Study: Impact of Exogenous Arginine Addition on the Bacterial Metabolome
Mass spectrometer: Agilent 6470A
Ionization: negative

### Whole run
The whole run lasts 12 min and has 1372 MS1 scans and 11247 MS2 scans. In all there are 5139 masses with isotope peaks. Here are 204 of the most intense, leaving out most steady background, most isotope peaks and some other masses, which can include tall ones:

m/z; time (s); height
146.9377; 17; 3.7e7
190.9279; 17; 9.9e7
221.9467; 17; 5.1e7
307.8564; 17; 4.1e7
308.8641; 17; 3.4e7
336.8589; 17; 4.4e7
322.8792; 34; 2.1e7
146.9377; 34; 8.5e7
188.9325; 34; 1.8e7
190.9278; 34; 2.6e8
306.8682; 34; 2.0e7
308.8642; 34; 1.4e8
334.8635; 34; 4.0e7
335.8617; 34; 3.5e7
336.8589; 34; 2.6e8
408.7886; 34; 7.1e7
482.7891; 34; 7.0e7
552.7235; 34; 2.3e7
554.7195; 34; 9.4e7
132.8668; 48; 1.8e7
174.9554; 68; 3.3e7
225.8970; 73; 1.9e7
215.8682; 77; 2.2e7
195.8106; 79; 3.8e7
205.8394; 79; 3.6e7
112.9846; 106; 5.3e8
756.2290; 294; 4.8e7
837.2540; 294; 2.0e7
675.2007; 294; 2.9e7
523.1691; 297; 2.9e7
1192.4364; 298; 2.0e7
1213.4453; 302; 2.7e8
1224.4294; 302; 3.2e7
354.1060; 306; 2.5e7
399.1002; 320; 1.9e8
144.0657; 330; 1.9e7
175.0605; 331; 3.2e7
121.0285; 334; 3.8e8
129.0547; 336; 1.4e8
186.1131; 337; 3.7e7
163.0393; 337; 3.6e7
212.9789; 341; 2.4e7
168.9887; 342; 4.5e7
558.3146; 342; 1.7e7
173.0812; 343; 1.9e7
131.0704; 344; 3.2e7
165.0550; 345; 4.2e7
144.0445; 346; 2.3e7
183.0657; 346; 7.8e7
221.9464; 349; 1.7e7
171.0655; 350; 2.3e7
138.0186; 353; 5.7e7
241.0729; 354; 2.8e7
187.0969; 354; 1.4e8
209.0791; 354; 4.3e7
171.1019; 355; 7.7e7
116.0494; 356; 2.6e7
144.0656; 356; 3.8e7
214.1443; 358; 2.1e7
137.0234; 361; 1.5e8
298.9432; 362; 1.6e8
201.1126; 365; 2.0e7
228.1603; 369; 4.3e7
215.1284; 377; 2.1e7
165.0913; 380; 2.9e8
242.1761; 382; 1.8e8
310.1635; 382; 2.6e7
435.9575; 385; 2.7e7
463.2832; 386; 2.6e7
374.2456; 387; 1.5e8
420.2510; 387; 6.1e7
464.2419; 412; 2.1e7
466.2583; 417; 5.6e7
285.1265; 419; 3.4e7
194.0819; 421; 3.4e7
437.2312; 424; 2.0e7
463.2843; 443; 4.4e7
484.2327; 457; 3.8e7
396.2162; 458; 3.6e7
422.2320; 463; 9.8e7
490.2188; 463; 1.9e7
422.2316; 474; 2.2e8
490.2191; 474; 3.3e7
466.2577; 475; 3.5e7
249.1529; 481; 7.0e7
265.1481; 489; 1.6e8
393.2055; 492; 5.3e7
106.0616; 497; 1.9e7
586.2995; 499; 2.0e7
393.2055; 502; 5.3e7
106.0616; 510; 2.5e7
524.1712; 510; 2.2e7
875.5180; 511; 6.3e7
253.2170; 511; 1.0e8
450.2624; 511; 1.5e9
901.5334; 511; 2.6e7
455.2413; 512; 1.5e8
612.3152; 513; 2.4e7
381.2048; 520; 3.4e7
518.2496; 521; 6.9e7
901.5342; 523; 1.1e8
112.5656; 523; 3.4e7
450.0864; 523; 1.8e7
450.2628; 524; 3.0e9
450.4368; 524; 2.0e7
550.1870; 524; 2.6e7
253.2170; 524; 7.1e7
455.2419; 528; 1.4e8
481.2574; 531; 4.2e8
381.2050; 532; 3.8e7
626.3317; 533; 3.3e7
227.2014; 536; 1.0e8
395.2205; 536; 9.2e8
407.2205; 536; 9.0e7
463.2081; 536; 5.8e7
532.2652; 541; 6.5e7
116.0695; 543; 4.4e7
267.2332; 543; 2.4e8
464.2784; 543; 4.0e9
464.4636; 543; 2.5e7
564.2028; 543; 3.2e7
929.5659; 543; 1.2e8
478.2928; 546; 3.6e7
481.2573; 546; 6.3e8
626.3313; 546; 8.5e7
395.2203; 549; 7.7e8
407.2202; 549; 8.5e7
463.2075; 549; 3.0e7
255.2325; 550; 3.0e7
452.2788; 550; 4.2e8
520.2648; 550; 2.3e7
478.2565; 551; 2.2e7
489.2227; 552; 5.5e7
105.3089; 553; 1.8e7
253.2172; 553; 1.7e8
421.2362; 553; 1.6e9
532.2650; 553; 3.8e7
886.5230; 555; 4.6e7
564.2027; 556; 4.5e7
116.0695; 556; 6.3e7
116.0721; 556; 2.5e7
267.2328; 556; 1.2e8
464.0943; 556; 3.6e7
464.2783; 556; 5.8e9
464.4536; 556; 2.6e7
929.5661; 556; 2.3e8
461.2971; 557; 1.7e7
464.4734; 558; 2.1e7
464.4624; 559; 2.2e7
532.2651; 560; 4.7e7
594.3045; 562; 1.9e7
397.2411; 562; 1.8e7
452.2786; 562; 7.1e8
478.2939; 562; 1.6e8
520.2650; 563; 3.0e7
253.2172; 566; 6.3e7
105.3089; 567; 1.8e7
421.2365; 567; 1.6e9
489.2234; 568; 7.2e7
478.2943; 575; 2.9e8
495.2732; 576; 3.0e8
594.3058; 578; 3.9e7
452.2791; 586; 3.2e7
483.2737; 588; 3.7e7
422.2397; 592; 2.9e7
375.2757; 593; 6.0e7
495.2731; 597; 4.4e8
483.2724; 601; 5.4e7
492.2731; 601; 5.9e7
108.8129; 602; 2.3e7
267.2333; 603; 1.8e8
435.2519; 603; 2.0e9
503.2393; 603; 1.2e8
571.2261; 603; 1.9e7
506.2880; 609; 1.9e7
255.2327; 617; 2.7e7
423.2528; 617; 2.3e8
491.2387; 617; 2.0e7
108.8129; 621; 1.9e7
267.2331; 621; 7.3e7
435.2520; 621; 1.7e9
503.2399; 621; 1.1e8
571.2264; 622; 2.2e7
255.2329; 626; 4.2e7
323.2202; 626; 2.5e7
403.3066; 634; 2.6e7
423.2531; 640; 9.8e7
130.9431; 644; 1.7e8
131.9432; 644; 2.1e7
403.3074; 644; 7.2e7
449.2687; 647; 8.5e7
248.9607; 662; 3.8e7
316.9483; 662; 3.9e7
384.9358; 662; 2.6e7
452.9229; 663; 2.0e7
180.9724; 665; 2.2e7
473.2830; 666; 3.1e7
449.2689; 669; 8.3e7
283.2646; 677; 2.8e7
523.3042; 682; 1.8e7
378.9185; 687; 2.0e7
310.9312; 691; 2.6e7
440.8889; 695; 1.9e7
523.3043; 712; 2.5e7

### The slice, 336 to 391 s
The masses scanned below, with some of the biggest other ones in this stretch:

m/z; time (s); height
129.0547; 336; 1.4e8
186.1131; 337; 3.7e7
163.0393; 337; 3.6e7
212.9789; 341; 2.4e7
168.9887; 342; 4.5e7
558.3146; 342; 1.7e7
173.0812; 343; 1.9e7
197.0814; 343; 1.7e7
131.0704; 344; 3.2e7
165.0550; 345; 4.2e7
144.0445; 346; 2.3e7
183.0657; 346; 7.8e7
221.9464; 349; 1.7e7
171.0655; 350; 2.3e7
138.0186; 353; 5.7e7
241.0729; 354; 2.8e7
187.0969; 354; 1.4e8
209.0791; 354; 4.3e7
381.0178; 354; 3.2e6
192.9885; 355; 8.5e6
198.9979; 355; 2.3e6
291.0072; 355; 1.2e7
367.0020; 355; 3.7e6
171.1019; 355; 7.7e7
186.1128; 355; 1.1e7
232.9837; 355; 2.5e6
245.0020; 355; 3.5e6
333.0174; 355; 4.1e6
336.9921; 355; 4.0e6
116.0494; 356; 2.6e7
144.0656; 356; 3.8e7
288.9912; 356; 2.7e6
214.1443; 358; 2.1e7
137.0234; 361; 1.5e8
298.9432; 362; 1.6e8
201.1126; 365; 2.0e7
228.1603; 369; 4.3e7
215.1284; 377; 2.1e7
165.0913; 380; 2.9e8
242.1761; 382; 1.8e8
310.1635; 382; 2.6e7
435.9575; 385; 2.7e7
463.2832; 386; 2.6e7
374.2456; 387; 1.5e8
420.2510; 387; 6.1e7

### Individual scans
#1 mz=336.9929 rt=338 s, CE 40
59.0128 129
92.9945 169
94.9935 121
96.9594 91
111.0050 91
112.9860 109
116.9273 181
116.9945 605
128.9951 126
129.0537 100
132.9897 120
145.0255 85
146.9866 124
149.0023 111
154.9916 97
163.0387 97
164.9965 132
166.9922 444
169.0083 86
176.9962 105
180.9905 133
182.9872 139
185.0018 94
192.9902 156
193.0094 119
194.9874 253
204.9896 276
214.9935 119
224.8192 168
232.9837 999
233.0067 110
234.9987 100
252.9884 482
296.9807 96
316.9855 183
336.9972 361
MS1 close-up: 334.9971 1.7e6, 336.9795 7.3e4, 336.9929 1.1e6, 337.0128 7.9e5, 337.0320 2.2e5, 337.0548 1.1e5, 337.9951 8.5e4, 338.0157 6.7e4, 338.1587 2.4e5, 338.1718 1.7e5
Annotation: C8H5F7NaO5-; most likely C7H5F7O3 as [M-H+HCOONa]-. No structure assigned. Another ion of the same compound would help confirm this. Confidence 0.79. The spectrum may be mixed.
Peaks: 59.0128: C2H3O2-; 145.0255: C7H4F3-; 146.9866: C3H2F2NaO3- (loss of C5H3F5O2); 149.0023: C3H4F2NaO3- (loss of C5HF5O2); 154.9916: C5H2F2NaO2- (loss of C3H3F5O3); 169.0083: C3H5F3NaO3- (loss of C5F4O2); 185.0018: C6H4F2NaO3- (loss of C2HF5O2); 192.9902: C7HF4O2-; 204.9896: C3H3F5NaO3- (loss of C5H2F2O2); 233.0067: C6H5F4O5- (loss of C2F3Na); 252.9884: C7H3F5NaO3- (loss of CH2F2O2); 316.9855: C8H4F6NaO5- (loss of HF)

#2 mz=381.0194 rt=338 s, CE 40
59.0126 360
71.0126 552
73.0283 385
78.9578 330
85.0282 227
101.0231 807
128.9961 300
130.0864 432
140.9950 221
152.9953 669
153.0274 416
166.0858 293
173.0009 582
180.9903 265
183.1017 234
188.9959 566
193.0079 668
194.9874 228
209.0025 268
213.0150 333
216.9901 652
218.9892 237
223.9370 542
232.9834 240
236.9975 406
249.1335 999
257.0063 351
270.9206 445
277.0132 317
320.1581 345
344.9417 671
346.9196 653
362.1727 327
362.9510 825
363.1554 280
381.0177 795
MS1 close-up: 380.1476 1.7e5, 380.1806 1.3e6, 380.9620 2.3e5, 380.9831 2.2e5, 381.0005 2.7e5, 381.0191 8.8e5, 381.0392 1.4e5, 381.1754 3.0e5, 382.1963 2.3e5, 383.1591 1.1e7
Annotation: No annotation. The spectrum may be mixed.

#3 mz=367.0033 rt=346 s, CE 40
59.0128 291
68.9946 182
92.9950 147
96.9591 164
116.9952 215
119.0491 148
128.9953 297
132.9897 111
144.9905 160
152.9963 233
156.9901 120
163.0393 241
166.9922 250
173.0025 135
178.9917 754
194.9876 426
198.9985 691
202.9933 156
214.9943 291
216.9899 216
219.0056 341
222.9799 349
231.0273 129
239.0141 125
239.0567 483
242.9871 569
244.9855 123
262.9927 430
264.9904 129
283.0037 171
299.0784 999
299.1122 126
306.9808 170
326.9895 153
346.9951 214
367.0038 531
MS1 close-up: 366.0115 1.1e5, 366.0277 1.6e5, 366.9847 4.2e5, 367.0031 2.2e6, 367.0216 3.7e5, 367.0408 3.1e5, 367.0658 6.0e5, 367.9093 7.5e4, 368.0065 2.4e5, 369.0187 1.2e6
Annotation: Mass differences fit HF to 346.9951, C2H4O2 to 306.9808.

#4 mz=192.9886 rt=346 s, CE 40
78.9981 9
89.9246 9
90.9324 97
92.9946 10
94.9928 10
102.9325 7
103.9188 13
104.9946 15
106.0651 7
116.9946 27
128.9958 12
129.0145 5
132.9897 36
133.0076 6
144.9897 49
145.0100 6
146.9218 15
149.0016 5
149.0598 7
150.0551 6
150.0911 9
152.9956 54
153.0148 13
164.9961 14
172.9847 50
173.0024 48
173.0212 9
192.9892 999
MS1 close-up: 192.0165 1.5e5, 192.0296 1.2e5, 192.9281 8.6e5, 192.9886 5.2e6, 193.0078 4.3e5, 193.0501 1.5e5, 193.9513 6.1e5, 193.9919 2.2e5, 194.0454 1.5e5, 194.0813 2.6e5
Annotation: Best ion formula, uncertain: C5F7-. Another ion of the same compound would help confirm this.

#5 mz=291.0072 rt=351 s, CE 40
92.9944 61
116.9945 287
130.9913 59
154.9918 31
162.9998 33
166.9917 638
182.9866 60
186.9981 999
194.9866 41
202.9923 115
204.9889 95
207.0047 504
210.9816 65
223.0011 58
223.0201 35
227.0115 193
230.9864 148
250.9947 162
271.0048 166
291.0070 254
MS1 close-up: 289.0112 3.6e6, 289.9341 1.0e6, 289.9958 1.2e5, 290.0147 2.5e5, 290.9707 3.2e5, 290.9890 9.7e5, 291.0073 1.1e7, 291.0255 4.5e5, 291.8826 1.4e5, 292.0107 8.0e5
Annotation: Best ion formula, uncertain: C7H6F6NaO4-. Another ion of the same compound would help confirm this. Confidence 0.71.
Peaks: 207.0047: C6H4F4NaO2- (loss of CH2F2O2); 223.0011: C5H4F5O4- (loss of C2H2FNa); 230.9864: C7HF6O2-; 291.0070: C7H6F6NaO4- precursor

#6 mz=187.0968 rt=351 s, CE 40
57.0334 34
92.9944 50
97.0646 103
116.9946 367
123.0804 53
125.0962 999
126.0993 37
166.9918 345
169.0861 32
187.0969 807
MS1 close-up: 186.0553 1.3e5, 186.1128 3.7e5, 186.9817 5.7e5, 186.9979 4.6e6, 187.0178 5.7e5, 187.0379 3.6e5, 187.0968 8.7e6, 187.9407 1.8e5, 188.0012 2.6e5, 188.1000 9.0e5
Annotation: The ion is C9H15O4-. May be an in-source fragment. Confidence 0.95.
Peaks: 97.0646: C6H9O- (loss of C3H6O3); 123.0804: C8H11O- (loss of CH2O2 + H2O); 125.0962: C8H13O- (loss of CH2O3); 187.0969: C9H15O4- precursor

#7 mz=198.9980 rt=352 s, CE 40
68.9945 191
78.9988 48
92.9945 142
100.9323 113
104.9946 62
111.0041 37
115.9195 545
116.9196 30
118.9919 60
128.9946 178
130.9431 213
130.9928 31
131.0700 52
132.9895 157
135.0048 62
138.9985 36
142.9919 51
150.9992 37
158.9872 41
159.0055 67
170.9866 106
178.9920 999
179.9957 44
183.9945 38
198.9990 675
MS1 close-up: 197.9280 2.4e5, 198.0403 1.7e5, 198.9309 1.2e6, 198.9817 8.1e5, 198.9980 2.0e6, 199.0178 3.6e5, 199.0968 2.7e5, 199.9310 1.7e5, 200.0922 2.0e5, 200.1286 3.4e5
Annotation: C7HF6-; most likely C7H2F6 as [M-H]-. No structure assigned. Confidence 0.82. The spectrum may be mixed.
Peaks: 68.9945: CF3- (loss of C6HF3); 92.9945: C3F3- (loss of C4HF3); 104.9946: C4F3- (loss of C3HF3); 142.9919: C4F5- (loss of C3HF); 178.9920: C7F5- (loss of HF); 198.9990: C7HF6- precursor

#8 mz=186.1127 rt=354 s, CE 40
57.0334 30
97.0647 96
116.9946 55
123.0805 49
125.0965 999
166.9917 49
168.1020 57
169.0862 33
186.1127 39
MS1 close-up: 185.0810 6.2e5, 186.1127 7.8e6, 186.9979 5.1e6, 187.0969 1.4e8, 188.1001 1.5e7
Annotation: The ion is C9H16NO3-. Confidence 0.92.
Peaks: 97.0647: C6H9O- (loss of C3H7NO2); 123.0805: C8H11O- (loss of CH5NO2); 125.0965: C8H13O- (loss of CH3NO2); 168.1020: C9H14NO2- (loss of H2O); 186.1127: C9H16NO3- precursor

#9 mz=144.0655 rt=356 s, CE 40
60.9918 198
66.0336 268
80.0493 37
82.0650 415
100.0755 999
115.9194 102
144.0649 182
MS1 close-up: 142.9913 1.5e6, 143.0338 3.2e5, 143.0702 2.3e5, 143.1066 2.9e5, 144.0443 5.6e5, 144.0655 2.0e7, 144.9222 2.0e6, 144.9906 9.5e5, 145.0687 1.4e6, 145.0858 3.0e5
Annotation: C6H10NO3-; most likely C6H11NO3 as [M-H]-. No structure assigned. Confidence 0.97.
Chance of each structure for C6H11NO3 [M-H]-: 37% 2-(hydroxyimino)isohexanoic acid, CC(C)CC(=NO)C(=O)O; 63% none of these
Peaks: 60.9918: CHO3- (loss of C5H9N); 66.0336: C4H4N- (loss of C2H6O3); 82.0650: C5H8N- (loss of CH2O3); 100.0755: C5H10NO- (loss of CO2); 144.0649: C6H10NO3- precursor

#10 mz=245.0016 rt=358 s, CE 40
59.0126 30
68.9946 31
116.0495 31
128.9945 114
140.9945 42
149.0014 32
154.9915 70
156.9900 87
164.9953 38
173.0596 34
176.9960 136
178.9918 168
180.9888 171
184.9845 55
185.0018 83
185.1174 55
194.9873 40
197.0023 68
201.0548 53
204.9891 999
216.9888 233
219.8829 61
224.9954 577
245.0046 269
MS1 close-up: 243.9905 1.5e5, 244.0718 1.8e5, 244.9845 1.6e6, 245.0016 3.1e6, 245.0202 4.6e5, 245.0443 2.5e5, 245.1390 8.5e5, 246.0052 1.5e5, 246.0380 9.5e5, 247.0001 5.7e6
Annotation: The ion is C6H4F6NaO2-. Another ion of the same compound would help confirm this. The spectrum may be mixed.

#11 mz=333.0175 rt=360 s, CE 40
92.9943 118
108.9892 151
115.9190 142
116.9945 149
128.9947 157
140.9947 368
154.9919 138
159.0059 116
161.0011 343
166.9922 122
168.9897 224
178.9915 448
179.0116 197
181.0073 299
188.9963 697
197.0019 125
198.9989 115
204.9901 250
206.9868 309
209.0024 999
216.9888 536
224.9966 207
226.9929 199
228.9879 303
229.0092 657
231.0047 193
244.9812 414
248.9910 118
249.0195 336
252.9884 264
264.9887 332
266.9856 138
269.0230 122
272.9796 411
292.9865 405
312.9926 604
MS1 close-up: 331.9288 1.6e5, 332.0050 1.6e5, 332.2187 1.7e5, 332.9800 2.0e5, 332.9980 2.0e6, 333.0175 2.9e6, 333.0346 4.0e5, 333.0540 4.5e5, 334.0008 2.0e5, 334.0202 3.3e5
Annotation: Reads as cobalt adduct ion (CoC7H18N2O7S-). Confidence 0.62. The spectrum may be mixed.

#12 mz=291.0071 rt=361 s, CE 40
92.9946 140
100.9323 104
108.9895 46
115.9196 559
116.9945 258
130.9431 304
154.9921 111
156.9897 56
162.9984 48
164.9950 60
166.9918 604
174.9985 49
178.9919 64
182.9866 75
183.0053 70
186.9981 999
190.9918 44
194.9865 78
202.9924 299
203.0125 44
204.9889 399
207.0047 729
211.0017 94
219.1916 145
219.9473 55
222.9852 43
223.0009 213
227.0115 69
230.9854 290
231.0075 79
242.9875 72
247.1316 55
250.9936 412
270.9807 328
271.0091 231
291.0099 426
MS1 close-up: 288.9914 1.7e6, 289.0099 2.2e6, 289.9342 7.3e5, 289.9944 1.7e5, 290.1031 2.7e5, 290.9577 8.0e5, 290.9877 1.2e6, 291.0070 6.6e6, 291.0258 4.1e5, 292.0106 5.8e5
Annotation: Best ion formula, uncertain: C7H6F6NaO4-. Another ion of the same compound would help confirm this. Confidence 0.77.
Peaks: 164.9950: C6HF4O-; 183.0053: C6H3F4O2-; 203.0125: C6H4F5O2- (loss of CH2FNaO2); 207.0047: C6H4F4NaO2- (loss of CH2F2O2); 223.0009: C5H4F5O4- (loss of C2H2FNa); 230.9854: C5H2F6NaO2- (loss of C2H4O2)

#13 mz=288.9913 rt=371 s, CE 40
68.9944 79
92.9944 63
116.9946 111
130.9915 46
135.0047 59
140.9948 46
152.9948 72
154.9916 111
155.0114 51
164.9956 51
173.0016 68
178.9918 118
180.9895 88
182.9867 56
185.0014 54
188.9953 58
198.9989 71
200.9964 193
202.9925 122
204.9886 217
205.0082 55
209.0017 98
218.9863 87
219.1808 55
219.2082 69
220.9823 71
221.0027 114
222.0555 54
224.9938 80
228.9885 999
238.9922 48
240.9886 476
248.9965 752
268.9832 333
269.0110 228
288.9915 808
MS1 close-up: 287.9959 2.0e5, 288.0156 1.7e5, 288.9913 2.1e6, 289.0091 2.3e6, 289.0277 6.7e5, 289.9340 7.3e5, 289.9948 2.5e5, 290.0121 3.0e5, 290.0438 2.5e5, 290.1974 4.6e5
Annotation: Reads as copper adduct ion (CuC12H11O3Na-). Confidence 0.68. The spectrum may be mixed.

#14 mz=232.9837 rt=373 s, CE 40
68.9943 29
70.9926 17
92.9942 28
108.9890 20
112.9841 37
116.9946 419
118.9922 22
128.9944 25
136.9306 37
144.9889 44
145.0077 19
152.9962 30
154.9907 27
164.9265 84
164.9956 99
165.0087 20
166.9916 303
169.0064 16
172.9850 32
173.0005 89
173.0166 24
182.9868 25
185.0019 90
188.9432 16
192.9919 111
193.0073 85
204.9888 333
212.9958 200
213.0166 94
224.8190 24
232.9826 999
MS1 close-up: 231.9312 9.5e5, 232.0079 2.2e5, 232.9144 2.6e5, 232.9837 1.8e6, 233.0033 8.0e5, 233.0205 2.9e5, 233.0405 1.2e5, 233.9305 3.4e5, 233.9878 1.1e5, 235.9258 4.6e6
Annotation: Best ion formula, uncertain: C7F7O-. Confidence 0.66.
Peaks: 68.9943: CF3- (loss of C6F4O); 70.9926: C3FO- (loss of C4F6); 92.9942: C3F3- (loss of C4F4O); 108.9890: C3F3O- (loss of C4F4); 116.9946: C5F3- (loss of C2F4O); 154.9907: C5F5- (loss of C2F2O); 166.9916: C6F5- (loss of CF2O); 182.9868: C6F5O- (loss of CF2); 204.9888: C6F7- (loss of CO); 232.9826: C7F7O- precursor

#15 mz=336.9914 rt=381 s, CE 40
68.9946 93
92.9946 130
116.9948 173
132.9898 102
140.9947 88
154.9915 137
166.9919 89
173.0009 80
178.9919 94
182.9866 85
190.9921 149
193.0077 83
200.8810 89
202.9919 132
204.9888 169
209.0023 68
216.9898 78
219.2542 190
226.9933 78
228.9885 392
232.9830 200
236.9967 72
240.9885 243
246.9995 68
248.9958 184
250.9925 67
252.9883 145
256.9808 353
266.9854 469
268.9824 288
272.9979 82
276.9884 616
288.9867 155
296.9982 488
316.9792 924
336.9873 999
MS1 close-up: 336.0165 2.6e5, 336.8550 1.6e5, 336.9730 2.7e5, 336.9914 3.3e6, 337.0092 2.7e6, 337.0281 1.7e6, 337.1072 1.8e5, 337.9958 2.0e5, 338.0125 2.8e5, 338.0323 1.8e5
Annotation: No annotation. The spectrum may be mixed.

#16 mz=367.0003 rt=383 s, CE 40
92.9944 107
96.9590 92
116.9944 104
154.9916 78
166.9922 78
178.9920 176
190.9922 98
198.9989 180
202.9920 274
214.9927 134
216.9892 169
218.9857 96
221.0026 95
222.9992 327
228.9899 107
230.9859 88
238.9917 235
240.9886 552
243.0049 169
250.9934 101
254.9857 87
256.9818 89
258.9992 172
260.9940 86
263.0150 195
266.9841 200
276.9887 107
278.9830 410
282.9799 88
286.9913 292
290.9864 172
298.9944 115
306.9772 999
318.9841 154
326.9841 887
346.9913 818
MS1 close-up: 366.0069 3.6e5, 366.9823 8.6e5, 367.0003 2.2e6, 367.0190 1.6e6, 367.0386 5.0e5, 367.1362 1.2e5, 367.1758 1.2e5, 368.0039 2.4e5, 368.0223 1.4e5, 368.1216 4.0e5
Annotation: Mass differences fit HF to 346.9913, C2H4O2 to 306.9772. The spectrum may be mixed.

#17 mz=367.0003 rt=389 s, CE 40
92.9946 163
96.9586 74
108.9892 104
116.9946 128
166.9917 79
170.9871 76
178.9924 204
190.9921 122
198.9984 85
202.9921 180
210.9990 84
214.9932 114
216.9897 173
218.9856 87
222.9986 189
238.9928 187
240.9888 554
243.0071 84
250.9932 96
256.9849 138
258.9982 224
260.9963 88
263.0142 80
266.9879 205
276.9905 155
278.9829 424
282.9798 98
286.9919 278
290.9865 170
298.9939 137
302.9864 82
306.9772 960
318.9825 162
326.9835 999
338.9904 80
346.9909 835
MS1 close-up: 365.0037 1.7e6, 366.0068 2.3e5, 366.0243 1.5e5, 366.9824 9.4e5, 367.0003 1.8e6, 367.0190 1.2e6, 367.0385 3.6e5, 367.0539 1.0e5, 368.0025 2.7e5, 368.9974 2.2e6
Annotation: Mass differences fit HF to 346.9909, C2H4O2 to 306.9772. The spectrum may be mixed.

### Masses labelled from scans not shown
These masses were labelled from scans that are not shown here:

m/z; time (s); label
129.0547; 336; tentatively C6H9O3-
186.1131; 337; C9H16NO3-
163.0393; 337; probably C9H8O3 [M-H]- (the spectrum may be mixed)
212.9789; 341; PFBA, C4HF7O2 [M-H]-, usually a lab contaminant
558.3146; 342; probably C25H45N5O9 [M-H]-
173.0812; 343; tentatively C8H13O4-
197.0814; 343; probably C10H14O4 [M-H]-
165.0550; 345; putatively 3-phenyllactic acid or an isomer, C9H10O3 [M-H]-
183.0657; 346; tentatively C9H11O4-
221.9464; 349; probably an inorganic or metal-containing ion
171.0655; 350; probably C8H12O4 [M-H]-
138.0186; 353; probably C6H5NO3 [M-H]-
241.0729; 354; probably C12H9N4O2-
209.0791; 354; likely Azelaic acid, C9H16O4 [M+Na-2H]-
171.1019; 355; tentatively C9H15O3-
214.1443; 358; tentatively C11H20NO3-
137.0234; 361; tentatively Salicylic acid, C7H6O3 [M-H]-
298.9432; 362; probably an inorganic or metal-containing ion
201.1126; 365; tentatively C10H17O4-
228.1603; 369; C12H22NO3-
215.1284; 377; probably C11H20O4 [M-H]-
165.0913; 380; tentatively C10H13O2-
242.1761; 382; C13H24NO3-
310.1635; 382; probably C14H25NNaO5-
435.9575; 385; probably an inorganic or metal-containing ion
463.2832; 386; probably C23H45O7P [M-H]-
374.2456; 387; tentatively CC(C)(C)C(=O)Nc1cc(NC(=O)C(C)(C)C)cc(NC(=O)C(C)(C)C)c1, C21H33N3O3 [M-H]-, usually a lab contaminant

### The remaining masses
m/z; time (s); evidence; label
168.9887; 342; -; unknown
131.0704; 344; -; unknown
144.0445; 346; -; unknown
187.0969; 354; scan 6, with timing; probably [M-H]- of the molecule that gives 209.0791 (likely Azelaic acid)
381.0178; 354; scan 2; unknown
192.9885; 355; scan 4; tentatively C5F7-
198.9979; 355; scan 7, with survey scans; probably an isotope peak of 197.0023, and not the ion that its scan alone suggests
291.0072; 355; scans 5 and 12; tentatively C7H6F6NaO4-
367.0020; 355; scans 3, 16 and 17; unknown
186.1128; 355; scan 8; C9H16NO3-
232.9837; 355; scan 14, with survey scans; probably an isotope peak of 230.9858, and not the ion that its scan alone suggests
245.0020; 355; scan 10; probably C6H4F6NaO2- (the spectrum may be mixed)
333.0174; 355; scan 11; probably a cobalt adduct ion
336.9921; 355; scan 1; probably C7H5F7O3 [M-H+HCOONa]- (the spectrum may be mixed)
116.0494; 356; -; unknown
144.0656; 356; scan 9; probably C6H11NO3 [M-H]-
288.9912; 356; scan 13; probably a copper adduct ion
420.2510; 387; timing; probably [M+HCOO]- of the molecule that gives 374.2456 (C21H33N3O3), usually a lab contaminant

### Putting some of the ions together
- At 354 s, 2 masses probably come from one molecule, likely Azelaic acid (C9H16O4): 209.0791 [M+Na-2H]- and 187.0969 [M-H]-.
- At 387 s, 2 masses probably come from one molecule, tentatively CC(C)(C)C(=O)Nc1cc(NC(=O)C(C)(C)C)cc(NC(=O)C(C)(C)C)c1 (C21H33N3O3), usually a lab contaminant: 374.2456 [M-H]- and 420.2510 [M+HCOO]-.